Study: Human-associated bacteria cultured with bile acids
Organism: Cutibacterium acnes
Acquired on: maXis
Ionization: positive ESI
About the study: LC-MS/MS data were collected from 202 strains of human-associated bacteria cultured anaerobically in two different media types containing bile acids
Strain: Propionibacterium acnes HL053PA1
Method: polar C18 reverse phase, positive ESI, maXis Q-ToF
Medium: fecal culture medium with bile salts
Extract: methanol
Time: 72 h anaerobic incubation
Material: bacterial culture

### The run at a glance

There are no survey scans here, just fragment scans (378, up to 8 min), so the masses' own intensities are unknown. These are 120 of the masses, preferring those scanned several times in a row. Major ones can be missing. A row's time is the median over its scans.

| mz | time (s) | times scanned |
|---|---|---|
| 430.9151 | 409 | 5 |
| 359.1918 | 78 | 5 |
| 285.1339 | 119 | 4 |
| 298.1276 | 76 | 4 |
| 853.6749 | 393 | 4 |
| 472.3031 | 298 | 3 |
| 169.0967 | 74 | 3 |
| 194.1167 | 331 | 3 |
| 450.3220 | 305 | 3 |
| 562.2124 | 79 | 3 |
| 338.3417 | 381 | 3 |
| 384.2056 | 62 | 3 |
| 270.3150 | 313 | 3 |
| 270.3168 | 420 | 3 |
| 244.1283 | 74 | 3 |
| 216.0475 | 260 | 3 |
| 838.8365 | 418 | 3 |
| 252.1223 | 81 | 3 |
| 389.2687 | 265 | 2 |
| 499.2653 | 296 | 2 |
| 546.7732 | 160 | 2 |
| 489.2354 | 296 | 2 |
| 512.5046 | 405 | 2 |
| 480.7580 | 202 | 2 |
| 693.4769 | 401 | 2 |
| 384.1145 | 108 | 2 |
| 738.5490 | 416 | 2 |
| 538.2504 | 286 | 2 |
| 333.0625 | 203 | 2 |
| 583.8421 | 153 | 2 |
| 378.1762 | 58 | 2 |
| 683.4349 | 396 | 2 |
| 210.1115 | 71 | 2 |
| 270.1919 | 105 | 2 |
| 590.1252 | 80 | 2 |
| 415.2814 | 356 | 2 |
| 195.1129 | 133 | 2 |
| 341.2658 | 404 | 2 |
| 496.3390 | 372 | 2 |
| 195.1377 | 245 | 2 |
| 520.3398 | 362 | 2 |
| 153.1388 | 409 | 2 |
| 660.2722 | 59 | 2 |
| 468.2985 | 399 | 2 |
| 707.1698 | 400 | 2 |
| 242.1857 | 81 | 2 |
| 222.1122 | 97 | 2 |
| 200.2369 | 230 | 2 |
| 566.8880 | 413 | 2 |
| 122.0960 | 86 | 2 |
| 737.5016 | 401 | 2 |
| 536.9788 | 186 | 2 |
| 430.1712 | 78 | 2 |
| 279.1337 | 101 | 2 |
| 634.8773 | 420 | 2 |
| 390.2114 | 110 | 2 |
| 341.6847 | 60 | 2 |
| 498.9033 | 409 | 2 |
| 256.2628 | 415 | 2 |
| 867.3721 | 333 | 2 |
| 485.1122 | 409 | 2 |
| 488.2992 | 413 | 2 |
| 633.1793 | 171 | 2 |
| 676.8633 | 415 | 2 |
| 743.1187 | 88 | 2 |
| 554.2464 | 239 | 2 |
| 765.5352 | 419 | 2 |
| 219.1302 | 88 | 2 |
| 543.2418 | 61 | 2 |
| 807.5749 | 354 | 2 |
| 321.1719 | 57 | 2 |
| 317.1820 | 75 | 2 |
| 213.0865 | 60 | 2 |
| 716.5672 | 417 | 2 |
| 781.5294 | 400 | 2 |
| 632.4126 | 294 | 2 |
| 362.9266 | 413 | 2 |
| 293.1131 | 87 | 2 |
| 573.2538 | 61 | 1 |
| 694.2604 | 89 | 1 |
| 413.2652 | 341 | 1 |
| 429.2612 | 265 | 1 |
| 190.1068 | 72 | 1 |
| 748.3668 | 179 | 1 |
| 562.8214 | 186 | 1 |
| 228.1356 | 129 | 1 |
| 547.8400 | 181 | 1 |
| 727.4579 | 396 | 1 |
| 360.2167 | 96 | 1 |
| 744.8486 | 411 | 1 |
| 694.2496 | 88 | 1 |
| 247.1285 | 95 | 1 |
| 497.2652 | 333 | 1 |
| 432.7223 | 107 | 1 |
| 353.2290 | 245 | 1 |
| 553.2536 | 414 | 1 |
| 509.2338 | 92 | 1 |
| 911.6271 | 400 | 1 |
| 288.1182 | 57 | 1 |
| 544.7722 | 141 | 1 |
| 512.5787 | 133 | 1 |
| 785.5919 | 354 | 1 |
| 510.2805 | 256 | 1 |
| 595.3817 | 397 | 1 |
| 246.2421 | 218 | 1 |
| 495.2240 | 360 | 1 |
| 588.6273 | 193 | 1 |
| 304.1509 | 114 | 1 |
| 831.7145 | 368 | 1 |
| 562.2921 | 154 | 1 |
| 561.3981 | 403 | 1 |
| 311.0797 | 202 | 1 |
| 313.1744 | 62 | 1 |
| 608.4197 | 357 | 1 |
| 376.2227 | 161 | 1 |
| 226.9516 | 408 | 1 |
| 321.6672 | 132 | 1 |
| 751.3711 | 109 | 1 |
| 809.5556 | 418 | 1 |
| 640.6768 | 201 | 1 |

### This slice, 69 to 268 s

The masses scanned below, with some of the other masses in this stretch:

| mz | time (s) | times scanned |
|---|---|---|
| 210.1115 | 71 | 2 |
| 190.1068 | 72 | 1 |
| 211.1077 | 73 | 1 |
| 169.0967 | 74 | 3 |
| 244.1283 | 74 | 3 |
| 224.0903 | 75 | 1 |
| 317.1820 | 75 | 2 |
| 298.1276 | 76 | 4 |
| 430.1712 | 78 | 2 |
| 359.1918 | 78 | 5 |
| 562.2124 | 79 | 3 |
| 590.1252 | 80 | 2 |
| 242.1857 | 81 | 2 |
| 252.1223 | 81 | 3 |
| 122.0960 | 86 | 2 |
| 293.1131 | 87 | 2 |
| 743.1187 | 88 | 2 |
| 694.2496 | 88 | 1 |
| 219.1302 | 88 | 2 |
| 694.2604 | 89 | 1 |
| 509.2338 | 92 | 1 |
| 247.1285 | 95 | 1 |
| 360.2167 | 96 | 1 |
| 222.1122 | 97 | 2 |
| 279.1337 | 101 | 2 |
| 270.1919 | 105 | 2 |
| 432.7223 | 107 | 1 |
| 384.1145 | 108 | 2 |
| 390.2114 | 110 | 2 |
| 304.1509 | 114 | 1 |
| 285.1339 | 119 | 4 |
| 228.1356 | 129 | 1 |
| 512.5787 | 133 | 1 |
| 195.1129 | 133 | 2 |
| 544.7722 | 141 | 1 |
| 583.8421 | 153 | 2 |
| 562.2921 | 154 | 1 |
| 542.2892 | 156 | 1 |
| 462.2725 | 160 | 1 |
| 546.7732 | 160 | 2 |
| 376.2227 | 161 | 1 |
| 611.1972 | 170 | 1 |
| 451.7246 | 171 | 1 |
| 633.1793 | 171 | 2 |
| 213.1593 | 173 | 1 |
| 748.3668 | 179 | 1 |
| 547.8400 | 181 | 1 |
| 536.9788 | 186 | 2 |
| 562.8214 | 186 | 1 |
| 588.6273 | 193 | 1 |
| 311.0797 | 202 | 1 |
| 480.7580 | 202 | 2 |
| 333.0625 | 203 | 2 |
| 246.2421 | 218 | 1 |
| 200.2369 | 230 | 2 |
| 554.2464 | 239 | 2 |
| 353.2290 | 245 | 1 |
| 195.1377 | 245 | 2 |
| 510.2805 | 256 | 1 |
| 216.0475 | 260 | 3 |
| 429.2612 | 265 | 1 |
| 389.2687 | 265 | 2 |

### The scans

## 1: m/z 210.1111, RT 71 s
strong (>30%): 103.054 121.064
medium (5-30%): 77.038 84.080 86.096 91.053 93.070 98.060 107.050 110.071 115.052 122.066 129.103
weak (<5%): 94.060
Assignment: Likely formula C11H15NO3 ([M+H]+, ion C11H16NO3+). (p = 0.84).
Annotated peaks: 121.064: C8H9O+ (loss of C3H7NO2); 103.054: C8H7+; 98.060: C5H8NO+; 93.070: C7H9+; 91.053: C7H7+; 86.096: C5H12N+; 84.080: C5H10N+; 77.038: C6H5+

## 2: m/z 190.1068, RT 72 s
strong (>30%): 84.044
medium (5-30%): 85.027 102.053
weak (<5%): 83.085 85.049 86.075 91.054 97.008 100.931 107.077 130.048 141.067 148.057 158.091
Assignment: Composition C8H16NO4+; not identified further. (p = 0.97). Likely class: Carboxylic acids and derivatives. A better scan would help confirm this.
Annotated peaks: 85.027: C4H5O2+; 84.044: C4H6NO+

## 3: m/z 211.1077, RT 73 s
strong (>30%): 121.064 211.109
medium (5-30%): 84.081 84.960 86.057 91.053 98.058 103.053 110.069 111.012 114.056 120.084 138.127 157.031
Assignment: Likely formula C10H14N2O3 ([M+H]+, ion C10H15N2O3+). (p = 0.79).
Annotated peaks: 211.109: C10H15N2O3+ (precursor); 121.064: C8H9O+ (loss of C2H6N2O2); 114.056: C5H8NO2+ (loss of C5H7NO); 103.053: C8H7+; 91.053: C7H7+; 84.081: C5H10N+

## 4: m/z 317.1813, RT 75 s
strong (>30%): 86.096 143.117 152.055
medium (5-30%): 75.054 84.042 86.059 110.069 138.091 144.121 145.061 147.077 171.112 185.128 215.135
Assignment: Tentative composition C13H25N4O5+. (p = 0.52).
Annotated peaks: 185.128: C9H17N2O2+; 171.112: C8H15N2O2+; 152.055: C4H10NO5+; 145.061: C5H9N2O3+; 143.117: C7H15N2O+; 138.091: C8H12NO+; 86.096: C5H12N+; 86.059: C4H8NO+; 75.054: C2H7N2O+
Ranked candidates for C13H24N4O5 [M+H]+: Gly-Leu-Gln, CC(C)CC(NC(=O)CN)C(=O)NC(CCC(N)=O)C(=O)O 12%; Leu-Gly-Gln, CC(C)CC(N)C(=O)NCC(=O)NC(CCC(N)=O)C(=O)O 5%; Gly-Ile-Gln, CCC(C)C(NC(=O)CN)C(=O)NC(CCC(N)=O)C(=O)O 3%; not listed 80%

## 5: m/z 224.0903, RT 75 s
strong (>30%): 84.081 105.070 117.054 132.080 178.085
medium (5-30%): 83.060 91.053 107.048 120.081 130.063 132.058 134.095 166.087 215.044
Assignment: Likely formula C11H13NO4 ([M+H]+, ion C11H14NO4+). A better scan would help confirm this. (p = 0.71).
Annotated peaks: 132.080: C9H10N+ (loss of C2H4O4); 120.081: C8H10N+; 117.054: C5H9O3+; 107.048: C7H7O+; 105.070: C8H9+; 91.053: C7H7+; 84.081: C5H10N+

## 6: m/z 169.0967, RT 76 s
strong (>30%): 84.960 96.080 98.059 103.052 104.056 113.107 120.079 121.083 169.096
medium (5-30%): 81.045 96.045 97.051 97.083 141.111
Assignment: Tentative composition C8H13N2O2+. Much of the strong signal is not assigned to this ion.

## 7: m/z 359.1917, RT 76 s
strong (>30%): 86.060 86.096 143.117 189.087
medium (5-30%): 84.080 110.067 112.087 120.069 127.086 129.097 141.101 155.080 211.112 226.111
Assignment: Tentative composition C15H27N4O6+. A better scan would help confirm this. (p = 0.77).
Annotated peaks: 189.087: C7H13N2O4+; 155.080: C7H11N2O2+; 143.117: C7H15N2O+; 141.101: C7H13N2O+; 127.086: C6H11N2O+; 120.069: C7H8N2+•; 112.087: C5H10N3+; 86.096: C5H12N+; 86.060: C4H8NO+; 84.080: C5H10N+
Ranked candidates for C15H26N4O6 [M+H]+: CCC(C)C(NC(=O)CNC(=O)CNC(=O)C(C)NC(C)=O)C(=O)O (in silico) 8%; COC(=O)C(C)NC(=O)C(C)NC(=O)C(C)NC(=O)C(C)NC(C)=O 3%; not listed 89%

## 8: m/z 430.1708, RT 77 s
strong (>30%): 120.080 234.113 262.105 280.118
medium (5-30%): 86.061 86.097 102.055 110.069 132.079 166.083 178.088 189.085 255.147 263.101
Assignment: Likely formula C19H27NO10 ([M+H]+, ion C19H28NO10+). A better scan would help confirm this. (p = 0.91).
Annotated peaks: 280.118: C14H18NO5+; 262.105: C14H16NO4+; 234.113: C13H16NO3+; 132.079: C9H10N+; 120.080: C8H10N+; 102.055: C4H8NO2+; 86.097: C5H12N+

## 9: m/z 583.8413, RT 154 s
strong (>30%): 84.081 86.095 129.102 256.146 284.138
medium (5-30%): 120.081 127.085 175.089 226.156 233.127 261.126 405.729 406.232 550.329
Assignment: Small ions: 84.081 C5H10N+. Possible markers: 84.081 (lysine or pipecolate immonium).

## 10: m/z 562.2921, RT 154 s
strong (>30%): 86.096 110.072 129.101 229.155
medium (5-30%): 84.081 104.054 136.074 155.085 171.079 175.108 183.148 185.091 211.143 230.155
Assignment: Likely formula C24H43N5O8S ([M+H]+, ion C24H44N5O8S+). A better scan would help confirm this. (p = 0.91).
Annotated peaks: 229.155: C11H21N2O3+; 211.143: C11H19N2O2+; 185.091: C8H13N2O3+; 175.108: C7H15N2O3+; 171.079: C12H11O+; 155.085: C12H11+; 136.074: C6H8N4+•; 129.101: C6H13N2O+; 86.096: C5H12N+; 84.081: C5H10N+

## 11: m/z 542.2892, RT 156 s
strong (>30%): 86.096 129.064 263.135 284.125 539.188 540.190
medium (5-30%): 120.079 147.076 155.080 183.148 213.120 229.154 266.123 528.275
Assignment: Small ions: 86.096 C5H12N+. Possible markers: 86.096 (leucine or isoleucine immonium).

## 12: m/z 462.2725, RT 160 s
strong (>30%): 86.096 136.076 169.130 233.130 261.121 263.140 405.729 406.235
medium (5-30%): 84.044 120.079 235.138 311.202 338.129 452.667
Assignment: Small ions: 120.079 C8H10N+, 86.096 C5H12N+, 84.044 C4H6NO+. Possible markers: 120.079 (phenylalanine immonium), 86.096 (leucine or isoleucine immonium), 84.044 (glutamate or glutamine fragment).

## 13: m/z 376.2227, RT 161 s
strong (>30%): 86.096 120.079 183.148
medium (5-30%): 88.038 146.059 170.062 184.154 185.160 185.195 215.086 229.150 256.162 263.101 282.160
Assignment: Tentative composition C20H30N3O4+.

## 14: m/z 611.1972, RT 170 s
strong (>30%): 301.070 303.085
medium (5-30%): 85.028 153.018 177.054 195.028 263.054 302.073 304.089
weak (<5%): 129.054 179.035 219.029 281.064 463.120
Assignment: [M+H]+ of Hesperidin (C28H34O15); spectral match. COc1ccc(C2CC(=O)c3c(O)cc(OC4OC(COC5OC(C)C(O)C(O)C5O)C(O)C(O)C4O)cc3O2)cc1O Alternative with the same formula: Neohesperidin (COc1ccc(C2CC(=O)c3c(O)cc(OC4OC(CO)C(O)C(O)C4OC4OC(C)C(O)C(O)C4O)cc3O2)cc1O).
Annotated peaks: 303.085: C16H15O6+; 301.070: C16H13O6+; 281.064: C13H13O7+; 263.054: C13H11O6+; 219.029: C11H7O5+; 195.028: C9H7O5+; 177.054: C10H9O3+; 153.018: C7H5O4+; 129.054: C6H9O3+; 85.028: C4H5O2+

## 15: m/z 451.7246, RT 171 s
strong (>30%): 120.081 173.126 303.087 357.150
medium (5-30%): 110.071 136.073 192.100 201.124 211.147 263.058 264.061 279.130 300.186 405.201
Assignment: Small ions: 120.081 C8H10N+, 110.071 C5H8N3+. Possible markers: 120.081 (phenylalanine immonium), 110.071 (histidine immonium).

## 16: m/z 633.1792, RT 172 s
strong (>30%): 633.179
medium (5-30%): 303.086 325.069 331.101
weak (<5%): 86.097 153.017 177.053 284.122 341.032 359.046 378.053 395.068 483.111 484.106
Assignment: Elutes with scan 14, and together they fit one molecule, C28H34O15, as [M+H]+ there and [M+Na]+ here. Without that clue: Small ions: 86.097 C5H12N+.

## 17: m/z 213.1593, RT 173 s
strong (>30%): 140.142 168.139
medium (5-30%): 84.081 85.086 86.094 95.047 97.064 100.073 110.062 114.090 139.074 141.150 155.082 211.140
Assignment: Tentative composition C11H21N2O2+. (p = 0.76).
Annotated peaks: 168.139: C10H18NO+ (loss of CH3NO); 155.082: C7H11N2O2+ (loss of C4H10); 140.142: C9H18N+ (loss of C2H3NO2); 139.074: C8H11O2+ (loss of C3H10N2); 114.090: C6H12NO+ (loss of C5H9NO); 97.064: C6H9O+; 84.081: C5H10N+

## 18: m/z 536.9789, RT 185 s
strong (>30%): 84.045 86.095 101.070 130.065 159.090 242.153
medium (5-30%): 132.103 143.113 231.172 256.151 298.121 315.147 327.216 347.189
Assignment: Small ions: 130.065 C9H8N+, 101.070 C4H9N2O+, 86.095 C5H12N+. Possible markers: 130.065 (indole methylene), 86.095 (leucine or isoleucine immonium).

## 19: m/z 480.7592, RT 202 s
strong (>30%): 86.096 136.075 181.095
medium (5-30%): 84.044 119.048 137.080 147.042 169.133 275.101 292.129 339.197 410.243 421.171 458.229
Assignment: Small ions: 169.133 C9H17N2O+, 86.096 C5H12N+, 84.044 C4H6NO+. Possible markers: 86.096 (leucine or isoleucine immonium).

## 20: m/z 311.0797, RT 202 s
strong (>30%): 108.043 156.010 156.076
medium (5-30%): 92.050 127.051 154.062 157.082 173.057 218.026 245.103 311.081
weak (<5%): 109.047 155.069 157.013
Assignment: [M+H]+ of C12H14N4O4S, probably Sulfadimethoxine, COc1cc(NS(=O)(=O)c2ccc(N)cc2)nc(OC)n1. (p = 0.78). Likely class: Benzene and substituted derivatives.
Annotated peaks: 311.081: C12H15N4O4S+ (precursor); 245.103: C12H13N4O2+ (loss of H2O2S); 218.026: C11H8NO2S+ (loss of CH7N3O2); 173.057: C9H7N3O+•; 156.076: C6H10N3O2+; 156.010: C6H6NO2S+; 155.069: C8H11O3+; 127.051: C5H7N2O2+; 108.043: C6H6NO+; 92.050: C6H6N+
Ranked candidates for C12H14N4O4S [M+H]+: Sulfadimethoxine, COc1cc(NS(=O)(=O)c2ccc(N)cc2)nc(OC)n1 78%; sulphamoprine, COc1cc(OC)nc(NS(=O)(=O)c2ccc(N)cc2)n1 9%; Sulfadoxine, COc1ncnc(NS(=O)(=O)c2ccc(N)cc2)c1OC 5%; not listed 8%

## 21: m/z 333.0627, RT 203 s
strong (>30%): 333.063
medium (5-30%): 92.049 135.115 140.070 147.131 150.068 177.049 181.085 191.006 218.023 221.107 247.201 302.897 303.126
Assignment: Comes out with scan 20, and together they fit one molecule, C12H14N4O4S, as [M+H]+ there and [M+Na]+ here. The ion is then C12H14N4NaO4S+.

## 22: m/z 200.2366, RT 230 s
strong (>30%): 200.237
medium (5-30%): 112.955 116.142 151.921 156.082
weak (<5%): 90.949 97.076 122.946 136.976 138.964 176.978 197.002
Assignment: Tentative composition C13H30N+.

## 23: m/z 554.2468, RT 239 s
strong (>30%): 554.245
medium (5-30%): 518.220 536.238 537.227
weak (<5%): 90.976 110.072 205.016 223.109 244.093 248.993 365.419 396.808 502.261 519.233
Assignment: Formula candidates: C27H35F3N3O6+ 0.11.

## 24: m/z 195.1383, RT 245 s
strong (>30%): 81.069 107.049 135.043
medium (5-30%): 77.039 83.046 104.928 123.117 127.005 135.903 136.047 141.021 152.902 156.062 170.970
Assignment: Likely formula C12H18O2 ([M+H]+, ion C12H19O2+).

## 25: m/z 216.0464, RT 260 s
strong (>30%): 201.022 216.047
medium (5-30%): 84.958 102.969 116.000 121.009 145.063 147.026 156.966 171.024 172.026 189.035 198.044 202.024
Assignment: Composition C12H10NOS+; not identified further. A better scan would help confirm this.

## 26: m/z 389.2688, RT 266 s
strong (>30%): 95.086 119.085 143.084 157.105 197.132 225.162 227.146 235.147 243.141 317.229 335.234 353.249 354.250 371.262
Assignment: Composition C24H37O4+; not identified further.

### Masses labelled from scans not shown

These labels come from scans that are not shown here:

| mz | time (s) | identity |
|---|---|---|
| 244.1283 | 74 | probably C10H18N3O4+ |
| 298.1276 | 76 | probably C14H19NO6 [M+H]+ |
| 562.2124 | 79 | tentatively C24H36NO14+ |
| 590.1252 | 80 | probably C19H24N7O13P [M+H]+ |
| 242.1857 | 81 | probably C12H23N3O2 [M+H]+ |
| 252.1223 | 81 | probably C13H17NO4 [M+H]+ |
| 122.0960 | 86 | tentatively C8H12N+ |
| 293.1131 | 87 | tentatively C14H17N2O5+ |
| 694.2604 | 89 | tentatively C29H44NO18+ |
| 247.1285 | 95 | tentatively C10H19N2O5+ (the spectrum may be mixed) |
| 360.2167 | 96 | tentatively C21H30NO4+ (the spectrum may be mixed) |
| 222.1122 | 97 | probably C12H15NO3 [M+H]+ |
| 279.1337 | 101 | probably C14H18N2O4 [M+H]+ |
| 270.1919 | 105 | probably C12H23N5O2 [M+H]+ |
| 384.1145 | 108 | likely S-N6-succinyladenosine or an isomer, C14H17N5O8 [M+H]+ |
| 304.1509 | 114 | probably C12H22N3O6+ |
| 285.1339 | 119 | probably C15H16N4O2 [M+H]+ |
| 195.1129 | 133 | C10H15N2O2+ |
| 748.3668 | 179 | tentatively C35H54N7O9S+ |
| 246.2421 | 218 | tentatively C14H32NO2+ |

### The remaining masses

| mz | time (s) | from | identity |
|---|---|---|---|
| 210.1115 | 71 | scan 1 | probably C11H15NO3 [M+H]+ |
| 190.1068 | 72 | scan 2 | probably C8H16NO4+ |
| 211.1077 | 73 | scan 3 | probably C10H14N2O3 [M+H]+ |
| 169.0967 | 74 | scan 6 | tentatively C8H13N2O2+ (the spectrum may be mixed) |
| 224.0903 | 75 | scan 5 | probably C11H13NO4 [M+H]+ |
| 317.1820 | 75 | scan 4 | tentatively C13H25N4O5+ |
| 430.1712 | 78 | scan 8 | probably C19H27NO10 [M+H]+ |
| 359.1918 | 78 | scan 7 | tentatively C15H27N4O6+ |
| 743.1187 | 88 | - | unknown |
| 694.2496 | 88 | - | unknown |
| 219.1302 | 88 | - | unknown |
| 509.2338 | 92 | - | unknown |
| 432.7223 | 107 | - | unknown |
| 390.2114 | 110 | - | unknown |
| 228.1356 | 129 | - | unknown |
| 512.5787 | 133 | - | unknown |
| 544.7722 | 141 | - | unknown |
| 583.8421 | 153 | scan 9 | unknown |
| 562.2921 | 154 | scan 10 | probably C24H43N5O8S [M+H]+ |
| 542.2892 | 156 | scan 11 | unknown |
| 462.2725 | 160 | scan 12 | unknown |
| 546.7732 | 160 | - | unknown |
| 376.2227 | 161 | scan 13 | tentatively C20H30N3O4+ |
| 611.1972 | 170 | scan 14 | putatively Hesperidin or an isomer, C28H34O15 [M+H]+ |
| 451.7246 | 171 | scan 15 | unknown |
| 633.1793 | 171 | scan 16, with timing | probably [M+Na]+ of the molecule that gives 611.1972 (putatively Hesperidin or an isomer) |
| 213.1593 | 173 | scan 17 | tentatively C11H21N2O2+ |
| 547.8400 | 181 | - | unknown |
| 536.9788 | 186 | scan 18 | unknown |
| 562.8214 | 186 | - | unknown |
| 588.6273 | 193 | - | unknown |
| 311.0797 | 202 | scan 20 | likely Sulfadimethoxine, C12H14N4O4S [M+H]+, often an added standard |
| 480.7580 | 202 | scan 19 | unknown |
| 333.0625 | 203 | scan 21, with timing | probably [M+Na]+ of the molecule that gives 311.0797 (likely Sulfadimethoxine), often an added standard |
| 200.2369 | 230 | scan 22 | tentatively C13H30N+ |
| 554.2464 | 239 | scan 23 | unknown |
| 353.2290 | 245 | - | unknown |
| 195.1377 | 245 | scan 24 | probably C12H18O2 [M+H]+ |
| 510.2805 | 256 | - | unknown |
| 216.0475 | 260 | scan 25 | probably C12H10NOS+ |
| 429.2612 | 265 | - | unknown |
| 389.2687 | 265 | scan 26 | probably C24H37O4+ |

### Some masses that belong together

- At 170 s, 2 masses probably come from one molecule, putatively Hesperidin or an isomer (C28H34O15): 611.1972 [M+H]+ and 633.1793 [M+Na]+.
- At 202 s, 2 masses probably come from one molecule, likely Sulfadimethoxine (C12H14N4O4S), often an added standard: 311.0797 [M+H]+ and 333.0625 [M+Na]+.